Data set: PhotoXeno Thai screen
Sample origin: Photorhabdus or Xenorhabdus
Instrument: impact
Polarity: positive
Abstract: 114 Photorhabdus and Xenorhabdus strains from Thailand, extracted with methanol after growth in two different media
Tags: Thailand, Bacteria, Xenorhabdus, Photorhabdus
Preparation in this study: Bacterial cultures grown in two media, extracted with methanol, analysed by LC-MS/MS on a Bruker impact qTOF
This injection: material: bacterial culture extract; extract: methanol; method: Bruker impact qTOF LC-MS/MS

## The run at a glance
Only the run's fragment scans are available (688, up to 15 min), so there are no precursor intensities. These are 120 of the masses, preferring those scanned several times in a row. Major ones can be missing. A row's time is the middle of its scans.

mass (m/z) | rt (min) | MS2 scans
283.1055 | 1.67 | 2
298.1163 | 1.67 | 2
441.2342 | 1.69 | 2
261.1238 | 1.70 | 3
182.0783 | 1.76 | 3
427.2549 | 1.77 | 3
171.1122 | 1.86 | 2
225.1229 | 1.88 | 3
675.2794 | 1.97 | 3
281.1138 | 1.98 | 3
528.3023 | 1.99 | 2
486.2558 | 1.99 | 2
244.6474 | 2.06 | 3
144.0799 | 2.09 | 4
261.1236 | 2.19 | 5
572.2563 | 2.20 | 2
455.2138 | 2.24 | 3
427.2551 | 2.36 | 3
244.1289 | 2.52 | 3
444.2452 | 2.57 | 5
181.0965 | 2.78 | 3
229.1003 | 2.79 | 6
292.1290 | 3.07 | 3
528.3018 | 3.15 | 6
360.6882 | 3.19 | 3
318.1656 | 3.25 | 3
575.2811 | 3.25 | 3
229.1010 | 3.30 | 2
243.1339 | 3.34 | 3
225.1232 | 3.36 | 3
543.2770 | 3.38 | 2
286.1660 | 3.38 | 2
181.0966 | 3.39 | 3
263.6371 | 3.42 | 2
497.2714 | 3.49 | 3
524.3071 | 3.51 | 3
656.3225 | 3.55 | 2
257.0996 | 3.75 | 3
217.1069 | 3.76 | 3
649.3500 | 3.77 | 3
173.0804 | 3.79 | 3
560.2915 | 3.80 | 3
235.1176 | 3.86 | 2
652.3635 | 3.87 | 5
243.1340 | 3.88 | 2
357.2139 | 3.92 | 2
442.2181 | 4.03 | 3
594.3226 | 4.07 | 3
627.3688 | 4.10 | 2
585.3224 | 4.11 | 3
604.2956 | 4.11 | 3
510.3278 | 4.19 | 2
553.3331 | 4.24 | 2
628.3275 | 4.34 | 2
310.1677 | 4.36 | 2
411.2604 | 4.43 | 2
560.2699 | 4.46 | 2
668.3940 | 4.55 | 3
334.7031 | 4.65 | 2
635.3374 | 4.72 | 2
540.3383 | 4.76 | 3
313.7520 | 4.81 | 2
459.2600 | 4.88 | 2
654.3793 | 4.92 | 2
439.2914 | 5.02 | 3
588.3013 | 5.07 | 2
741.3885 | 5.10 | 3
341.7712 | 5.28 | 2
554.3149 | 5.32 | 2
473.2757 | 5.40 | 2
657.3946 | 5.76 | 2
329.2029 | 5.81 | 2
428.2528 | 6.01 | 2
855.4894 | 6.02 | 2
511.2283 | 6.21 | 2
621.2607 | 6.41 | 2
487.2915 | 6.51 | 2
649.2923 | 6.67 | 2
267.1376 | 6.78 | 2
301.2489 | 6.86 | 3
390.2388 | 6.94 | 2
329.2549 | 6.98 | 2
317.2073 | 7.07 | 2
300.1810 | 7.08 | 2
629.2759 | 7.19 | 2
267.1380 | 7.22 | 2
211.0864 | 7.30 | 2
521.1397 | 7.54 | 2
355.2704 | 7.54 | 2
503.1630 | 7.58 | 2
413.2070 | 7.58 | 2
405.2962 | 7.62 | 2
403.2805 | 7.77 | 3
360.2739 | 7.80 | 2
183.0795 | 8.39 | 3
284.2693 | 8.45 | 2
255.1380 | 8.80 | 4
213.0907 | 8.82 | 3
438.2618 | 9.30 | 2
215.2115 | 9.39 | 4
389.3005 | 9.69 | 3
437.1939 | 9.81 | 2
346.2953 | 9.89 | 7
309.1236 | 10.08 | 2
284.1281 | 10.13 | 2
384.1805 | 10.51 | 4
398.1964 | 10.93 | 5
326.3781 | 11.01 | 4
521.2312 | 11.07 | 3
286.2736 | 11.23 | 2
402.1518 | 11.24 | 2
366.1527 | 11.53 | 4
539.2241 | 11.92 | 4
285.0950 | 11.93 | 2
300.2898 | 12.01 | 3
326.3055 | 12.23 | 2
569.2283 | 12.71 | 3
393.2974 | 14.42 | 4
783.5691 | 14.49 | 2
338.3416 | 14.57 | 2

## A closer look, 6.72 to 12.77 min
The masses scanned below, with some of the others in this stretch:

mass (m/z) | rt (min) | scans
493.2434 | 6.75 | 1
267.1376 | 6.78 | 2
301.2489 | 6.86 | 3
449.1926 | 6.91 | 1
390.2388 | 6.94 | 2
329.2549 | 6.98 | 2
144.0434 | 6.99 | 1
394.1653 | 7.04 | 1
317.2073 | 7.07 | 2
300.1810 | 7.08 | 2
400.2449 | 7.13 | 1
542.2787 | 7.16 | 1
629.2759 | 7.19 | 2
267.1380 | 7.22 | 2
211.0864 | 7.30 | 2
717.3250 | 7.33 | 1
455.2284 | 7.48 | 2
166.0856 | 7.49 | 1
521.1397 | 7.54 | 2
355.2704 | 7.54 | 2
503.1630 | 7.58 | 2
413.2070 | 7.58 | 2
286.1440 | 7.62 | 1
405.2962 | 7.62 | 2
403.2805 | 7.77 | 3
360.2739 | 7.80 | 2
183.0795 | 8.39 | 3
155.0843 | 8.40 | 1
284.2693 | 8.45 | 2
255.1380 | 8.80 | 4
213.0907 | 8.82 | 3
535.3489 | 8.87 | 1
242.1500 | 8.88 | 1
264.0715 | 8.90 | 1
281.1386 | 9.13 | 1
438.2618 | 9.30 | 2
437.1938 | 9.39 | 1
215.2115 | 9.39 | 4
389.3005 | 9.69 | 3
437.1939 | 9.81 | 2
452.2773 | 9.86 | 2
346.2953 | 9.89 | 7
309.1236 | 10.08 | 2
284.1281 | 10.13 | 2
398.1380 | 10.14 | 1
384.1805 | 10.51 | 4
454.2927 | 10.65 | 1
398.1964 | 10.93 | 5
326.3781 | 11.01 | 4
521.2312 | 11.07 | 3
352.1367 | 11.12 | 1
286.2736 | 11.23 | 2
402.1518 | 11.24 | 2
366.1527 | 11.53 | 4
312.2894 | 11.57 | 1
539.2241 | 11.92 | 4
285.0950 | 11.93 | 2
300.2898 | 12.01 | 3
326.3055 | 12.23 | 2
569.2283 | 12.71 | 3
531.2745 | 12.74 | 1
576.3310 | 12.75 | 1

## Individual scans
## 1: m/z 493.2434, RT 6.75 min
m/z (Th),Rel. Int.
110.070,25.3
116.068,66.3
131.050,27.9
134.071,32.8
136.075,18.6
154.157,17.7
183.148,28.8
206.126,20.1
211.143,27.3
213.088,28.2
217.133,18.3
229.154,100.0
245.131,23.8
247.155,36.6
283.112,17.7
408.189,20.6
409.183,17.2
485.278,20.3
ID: Best ion formula, uncertain: C27H33N4O5+. This ion alone may not settle the call. Estimated probability 0.89.

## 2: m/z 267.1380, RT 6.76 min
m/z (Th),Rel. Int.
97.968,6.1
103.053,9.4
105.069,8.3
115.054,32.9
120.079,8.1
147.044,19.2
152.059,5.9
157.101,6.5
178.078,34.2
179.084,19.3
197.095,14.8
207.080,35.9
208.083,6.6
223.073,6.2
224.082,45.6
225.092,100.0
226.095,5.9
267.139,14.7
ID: Probably not a sample metabolite as such: calcium adduct ion, CaC15H24Na+. Estimated probability 0.63.

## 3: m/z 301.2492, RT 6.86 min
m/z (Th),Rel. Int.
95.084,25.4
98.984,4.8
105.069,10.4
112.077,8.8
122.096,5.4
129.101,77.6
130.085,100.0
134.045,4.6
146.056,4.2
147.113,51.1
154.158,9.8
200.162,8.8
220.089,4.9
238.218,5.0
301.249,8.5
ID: [M+H]+ of C16H32N2O3, probably Lys-C10:0, CCCCCCCCCC(=O)NC(CCCCN)C(=O)O. Estimated probability 0.73. Likely class: Carboxylic acids and derivatives.
Ranked candidates for C16H32N2O3 [M+H]+: Lys-C10:0, CCCCCCCCCC(=O)NC(CCCCN)C(=O)O: 0.73; not listed: 0.27

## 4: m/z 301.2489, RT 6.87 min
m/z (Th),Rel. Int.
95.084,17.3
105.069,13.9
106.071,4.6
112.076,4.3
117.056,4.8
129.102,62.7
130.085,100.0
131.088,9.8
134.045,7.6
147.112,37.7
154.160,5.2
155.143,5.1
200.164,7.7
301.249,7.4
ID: Ion C16H33N2O3+, likely [M+H]+ of C16H32N2O3; structure open. Estimated probability 0.96. Likely class: Carboxylic acids and derivatives.

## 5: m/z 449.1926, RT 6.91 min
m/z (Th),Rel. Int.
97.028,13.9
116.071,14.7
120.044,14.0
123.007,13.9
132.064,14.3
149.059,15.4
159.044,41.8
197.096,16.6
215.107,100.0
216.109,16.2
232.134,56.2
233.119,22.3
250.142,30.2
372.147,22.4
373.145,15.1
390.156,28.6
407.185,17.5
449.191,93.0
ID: Neutral losses: C2H2O to 407.185. Tentatively CC(=O)NC1CC(=O)OC1C(O)C(=O)NC(CC(C)C)C1Cc2cccc(O)c2C(=O)O1 or a related isomer (C22H28N2O8, [M+H]+). Estimated probability 0.51.
Ranked candidates for C22H28N2O8 [M+H]+: CC(=O)NC1CC(=O)OC1C(O)C(=O)NC(CC(C)C)C1Cc2cccc(O)c2C(=O)O1: 0.42; not listed: 0.58

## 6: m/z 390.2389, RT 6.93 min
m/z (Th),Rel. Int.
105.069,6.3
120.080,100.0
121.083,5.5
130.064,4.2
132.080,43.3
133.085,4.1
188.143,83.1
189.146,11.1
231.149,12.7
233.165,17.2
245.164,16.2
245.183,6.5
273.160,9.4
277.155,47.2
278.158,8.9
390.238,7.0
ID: Best ion formula, uncertain: C21H32N3O4+. Estimated probability 0.78.

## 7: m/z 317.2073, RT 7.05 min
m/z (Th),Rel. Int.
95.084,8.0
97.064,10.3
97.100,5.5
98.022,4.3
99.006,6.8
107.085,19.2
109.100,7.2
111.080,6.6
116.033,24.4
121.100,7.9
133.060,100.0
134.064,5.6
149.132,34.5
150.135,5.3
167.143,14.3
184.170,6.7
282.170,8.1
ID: By mass alone: 97.100 C7H13+. Tentative formulas, best first: C15H29N2O5+, score 0.58. If right, neutral C15H28N2O5, [M+H]+.

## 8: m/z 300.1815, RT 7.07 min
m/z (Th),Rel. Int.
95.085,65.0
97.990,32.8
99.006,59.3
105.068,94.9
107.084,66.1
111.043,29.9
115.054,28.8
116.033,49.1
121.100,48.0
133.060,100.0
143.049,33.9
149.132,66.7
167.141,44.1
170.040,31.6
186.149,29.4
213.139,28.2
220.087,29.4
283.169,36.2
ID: Best ion formula, uncertain: C15H26NO5+. This scan alone may not settle the call. Estimated probability 0.57.

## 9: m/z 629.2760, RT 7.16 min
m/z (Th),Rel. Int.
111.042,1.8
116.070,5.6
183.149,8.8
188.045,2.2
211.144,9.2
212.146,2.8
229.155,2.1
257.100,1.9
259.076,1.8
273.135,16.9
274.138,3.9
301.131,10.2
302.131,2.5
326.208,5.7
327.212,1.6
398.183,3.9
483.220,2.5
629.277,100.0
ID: Neutral losses: C6H10O4 to 483.220. By mass alone: 116.070 C5H10NO2+.

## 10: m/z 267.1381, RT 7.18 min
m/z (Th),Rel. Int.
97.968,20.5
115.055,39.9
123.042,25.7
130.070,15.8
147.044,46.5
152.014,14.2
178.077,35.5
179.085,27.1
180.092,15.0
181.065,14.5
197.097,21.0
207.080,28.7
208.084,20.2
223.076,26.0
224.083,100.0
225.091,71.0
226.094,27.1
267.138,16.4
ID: Probably not a sample metabolite as such: calcium adduct ion, CaC15H24Na+. Estimated probability 0.63.

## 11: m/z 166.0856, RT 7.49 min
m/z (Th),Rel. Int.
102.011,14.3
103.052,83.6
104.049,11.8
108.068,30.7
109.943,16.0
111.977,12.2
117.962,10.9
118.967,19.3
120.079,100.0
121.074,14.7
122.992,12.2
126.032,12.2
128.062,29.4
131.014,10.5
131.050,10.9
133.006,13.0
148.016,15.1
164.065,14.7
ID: Neutral losses: H2O + NH3 to 131.050. The ion is C9H12NO2+. Some main peaks are unassigned, so the spectrum may be mixed.

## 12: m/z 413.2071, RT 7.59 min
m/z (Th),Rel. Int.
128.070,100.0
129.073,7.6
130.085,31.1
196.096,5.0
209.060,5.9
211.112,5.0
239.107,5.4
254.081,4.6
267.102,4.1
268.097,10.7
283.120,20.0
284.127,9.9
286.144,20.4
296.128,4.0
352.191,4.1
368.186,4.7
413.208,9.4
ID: Tentative formulas, best first: C20H33N2O5S+, score 0.51; C23H29N2O5+, score 0.47. If right, neutral C20H32N2O5S, [M+H]+.

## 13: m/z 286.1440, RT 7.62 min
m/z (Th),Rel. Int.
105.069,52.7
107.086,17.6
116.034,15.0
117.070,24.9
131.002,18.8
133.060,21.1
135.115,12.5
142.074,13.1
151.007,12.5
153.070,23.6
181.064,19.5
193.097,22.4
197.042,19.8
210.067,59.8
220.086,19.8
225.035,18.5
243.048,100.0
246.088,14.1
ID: By mass alone: 107.086 C8H11+.

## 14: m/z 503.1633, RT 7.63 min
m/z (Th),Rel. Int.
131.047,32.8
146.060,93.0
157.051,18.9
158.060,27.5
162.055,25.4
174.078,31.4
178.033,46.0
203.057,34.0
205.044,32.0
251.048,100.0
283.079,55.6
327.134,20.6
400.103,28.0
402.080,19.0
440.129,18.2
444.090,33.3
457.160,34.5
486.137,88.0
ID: Probably not a sample metabolite as such: calcium adduct ion, CaC18H34NO11Na+. Estimated probability 0.50.

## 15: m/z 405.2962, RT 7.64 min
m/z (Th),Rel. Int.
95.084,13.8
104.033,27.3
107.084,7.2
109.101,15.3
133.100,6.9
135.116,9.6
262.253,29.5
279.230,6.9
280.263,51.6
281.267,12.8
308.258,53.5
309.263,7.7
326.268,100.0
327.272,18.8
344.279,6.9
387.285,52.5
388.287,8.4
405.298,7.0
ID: Neutral losses: H2O to 387.285. Ion C20H41N2O6+, likely [M+H]+ of C20H40N2O6; structure open. Estimated probability 0.77.

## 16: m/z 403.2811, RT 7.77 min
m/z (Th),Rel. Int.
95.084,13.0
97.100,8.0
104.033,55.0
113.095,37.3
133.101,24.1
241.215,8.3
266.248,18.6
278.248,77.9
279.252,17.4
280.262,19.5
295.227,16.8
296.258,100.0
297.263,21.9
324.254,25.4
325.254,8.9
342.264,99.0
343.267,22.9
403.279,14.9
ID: By mass alone: 104.033 C3H6NO3+, 97.100 C7H13+.

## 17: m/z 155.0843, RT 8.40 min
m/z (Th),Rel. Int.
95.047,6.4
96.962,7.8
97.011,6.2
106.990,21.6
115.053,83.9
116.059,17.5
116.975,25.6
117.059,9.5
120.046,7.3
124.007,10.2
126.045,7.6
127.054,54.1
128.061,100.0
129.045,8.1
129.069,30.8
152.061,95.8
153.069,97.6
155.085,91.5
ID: The ion is C12H11+. Estimated probability 1.00.

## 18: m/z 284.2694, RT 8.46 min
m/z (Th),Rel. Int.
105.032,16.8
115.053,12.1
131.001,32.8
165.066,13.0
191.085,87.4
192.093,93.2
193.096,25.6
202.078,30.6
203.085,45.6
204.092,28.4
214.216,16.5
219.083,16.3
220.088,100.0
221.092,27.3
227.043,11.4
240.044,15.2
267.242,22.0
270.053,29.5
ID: Neutral losses: NH3 to 267.242.

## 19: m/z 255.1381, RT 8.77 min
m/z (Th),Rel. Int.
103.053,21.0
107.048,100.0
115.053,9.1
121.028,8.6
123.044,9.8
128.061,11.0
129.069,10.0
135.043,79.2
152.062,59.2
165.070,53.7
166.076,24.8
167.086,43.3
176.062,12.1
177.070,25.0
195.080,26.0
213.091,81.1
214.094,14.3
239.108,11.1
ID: Probably not a sample metabolite as such: calcium adduct ion, CaC14H24Na+. Estimated probability 0.52.

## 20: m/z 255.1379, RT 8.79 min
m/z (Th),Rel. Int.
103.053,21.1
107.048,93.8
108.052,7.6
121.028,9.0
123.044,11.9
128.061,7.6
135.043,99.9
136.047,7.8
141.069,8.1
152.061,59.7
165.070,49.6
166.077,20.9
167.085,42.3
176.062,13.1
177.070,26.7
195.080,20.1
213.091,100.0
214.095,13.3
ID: Probably not a sample metabolite as such: calcium adduct ion, CaC14H24Na+. Estimated probability 0.52.

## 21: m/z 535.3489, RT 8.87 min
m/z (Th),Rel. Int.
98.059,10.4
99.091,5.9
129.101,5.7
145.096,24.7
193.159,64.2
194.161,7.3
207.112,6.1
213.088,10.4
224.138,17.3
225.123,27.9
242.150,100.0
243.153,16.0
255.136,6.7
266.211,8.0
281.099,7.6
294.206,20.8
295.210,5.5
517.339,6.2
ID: Assigned ions: 294.206 C17H28NO3+, 225.123 C11H17N2O3+, 193.159 C13H21O+, 145.096 C6H13N2O2+. Ion C28H47N4O6+, likely [M+H]+ of C28H46N4O6; structure open. Estimated probability 0.97. Likely class: Carboxylic acids and derivatives.
Ranked candidates for C28H46N4O6 [M+H]+: Cepafungin I, CC(C)CCCCCC=CC=CC(=O)NC(C(=O)NC1CC(O)CCNC(=O)C=CC(C)NC1=O)C(C)O: 0.12; CCCCCCCCC=CC=CC(=O)NC(C(=O)NC1CC(O)CCNC(=O)C=CC(C)NC1=O)C(C)O (in silico): 0.03; not listed: 0.85

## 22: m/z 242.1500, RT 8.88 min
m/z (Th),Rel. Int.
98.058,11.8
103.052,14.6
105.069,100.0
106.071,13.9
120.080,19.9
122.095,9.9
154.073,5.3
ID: Best ion formula, uncertain: C16H20NO+. Estimated probability 0.59.

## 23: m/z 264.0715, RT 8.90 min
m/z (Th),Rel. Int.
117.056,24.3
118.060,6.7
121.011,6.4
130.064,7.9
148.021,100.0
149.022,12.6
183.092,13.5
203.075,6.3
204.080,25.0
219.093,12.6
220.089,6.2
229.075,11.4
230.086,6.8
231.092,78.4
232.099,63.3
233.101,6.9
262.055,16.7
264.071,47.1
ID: Tentative formulas, best first: C10H18NO3S2+, score 0.08.

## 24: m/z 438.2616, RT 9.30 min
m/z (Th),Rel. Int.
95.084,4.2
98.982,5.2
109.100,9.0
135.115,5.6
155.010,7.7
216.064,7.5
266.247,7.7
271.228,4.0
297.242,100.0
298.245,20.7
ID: Fragments: 297.242 C18H33O3+, 266.247 C17H32NO+, 135.115 C10H15+, 109.100 C8H13+. The ion is C20H41NO7P+. Estimated probability 1.00. Likely class: Glycerophospholipids.

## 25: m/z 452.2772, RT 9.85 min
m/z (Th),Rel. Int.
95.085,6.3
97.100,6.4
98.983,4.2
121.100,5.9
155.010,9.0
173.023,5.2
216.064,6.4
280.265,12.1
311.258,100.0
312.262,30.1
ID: Assigned ions: 311.258 C19H35O3+, 280.265 C18H34NO+, 155.010 C3H8O5P+, 121.100 C9H13+, 97.100 C7H13+, 95.085 C7H11+. [M+H]+ of LPE 16:1, C21H42NO7P. Estimated probability 0.96.

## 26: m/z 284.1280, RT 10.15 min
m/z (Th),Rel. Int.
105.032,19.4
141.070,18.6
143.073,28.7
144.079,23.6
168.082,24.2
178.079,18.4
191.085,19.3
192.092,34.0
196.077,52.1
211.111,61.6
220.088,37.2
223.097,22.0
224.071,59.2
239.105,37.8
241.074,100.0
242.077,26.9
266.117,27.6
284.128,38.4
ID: Fragment formulas: 266.117 C17H16NO2+, 239.105 C16H15O2+, 224.071 C14H10NO2+, 211.111 C15H15O+, 196.077 C13H10NO+, 144.079 C10H10N+. Formula C17H17NO3 ([M+H]+), rings plus double bonds: 10. No structure assigned.

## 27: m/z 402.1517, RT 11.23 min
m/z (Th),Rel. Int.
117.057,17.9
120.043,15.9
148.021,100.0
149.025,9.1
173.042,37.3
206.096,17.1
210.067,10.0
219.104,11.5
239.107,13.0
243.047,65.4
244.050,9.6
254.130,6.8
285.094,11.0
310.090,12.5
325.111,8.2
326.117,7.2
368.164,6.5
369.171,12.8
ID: Tentative formulas, best first: C25H24NO2S+, score 0.11.

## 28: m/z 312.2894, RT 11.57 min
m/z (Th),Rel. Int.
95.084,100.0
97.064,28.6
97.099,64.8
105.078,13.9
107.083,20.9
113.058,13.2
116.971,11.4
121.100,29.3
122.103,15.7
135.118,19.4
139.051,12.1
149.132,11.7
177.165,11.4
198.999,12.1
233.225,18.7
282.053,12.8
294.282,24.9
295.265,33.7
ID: Fragment formulas: 121.100 C9H13+, 97.099 C7H13+, 97.064 C6H9O+, 95.084 C7H11+. The ion is C19H38NO2+. Estimated probability 0.94.

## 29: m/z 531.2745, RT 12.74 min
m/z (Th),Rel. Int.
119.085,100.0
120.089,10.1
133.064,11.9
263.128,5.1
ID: Tentative formulas, best first: C24H44NaO11+, score 0.14.

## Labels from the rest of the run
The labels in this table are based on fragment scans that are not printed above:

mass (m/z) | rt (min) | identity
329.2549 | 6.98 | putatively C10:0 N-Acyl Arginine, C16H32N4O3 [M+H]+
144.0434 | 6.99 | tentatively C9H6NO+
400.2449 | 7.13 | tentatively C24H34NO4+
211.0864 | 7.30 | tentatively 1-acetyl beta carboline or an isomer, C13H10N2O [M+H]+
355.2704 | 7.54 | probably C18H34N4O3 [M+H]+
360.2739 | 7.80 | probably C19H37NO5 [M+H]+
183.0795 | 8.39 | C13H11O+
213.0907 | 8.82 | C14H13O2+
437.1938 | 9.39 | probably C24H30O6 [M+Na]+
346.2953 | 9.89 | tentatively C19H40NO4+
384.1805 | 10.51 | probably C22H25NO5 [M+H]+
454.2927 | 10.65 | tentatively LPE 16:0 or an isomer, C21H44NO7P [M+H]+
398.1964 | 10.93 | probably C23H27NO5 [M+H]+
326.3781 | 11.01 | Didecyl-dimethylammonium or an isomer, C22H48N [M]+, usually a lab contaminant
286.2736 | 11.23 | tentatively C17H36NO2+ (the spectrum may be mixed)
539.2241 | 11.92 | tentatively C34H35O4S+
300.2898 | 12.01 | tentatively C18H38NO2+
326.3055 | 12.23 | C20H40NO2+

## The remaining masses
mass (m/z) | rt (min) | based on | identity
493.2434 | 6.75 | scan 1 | tentatively C27H33N4O5+
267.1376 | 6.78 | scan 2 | probably a calcium adduct ion
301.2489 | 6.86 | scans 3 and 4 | likely Lys-C10:0, C16H32N2O3 [M+H]+
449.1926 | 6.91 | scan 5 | tentatively CC(=O)NC1CC(=O)OC1C(O)C(=O)NC(CC(C)C)C1Cc2cccc(O)c2C(=O)O1 or an isomer, C22H28N2O8 [M+H]+
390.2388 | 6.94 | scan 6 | tentatively C21H32N3O4+
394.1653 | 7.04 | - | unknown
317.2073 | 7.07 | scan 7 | unknown
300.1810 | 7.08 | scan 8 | tentatively C15H26NO5+
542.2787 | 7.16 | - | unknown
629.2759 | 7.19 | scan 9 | unknown
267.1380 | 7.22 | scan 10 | probably a calcium adduct ion
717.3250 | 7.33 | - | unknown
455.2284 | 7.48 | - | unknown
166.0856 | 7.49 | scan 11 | probably C9H12NO2+ (the spectrum may be mixed)
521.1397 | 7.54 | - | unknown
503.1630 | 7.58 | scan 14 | probably a calcium adduct ion
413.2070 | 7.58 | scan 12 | unknown
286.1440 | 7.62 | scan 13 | unknown
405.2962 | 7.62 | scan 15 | probably C20H40N2O6 [M+H]+
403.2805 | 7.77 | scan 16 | unknown
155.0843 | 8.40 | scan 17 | C12H11+
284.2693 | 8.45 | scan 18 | unknown
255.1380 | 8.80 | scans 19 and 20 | probably a calcium adduct ion
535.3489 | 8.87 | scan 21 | probably C28H46N4O6 [M+H]+
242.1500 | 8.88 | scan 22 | tentatively C16H20NO+
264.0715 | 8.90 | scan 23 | unknown
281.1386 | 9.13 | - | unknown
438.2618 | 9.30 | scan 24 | C20H41NO7P+
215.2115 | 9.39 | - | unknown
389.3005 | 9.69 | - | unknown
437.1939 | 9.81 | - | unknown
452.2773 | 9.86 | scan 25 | LPE 16:1, C21H42NO7P [M+H]+
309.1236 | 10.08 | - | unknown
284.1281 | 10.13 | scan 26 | probably C17H17NO3 [M+H]+
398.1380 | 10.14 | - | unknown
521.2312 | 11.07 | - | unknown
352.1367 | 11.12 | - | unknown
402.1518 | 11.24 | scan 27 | unknown
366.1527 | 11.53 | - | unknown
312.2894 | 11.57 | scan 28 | C19H38NO2+
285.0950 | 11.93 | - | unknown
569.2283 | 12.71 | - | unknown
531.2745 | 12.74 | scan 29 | unknown
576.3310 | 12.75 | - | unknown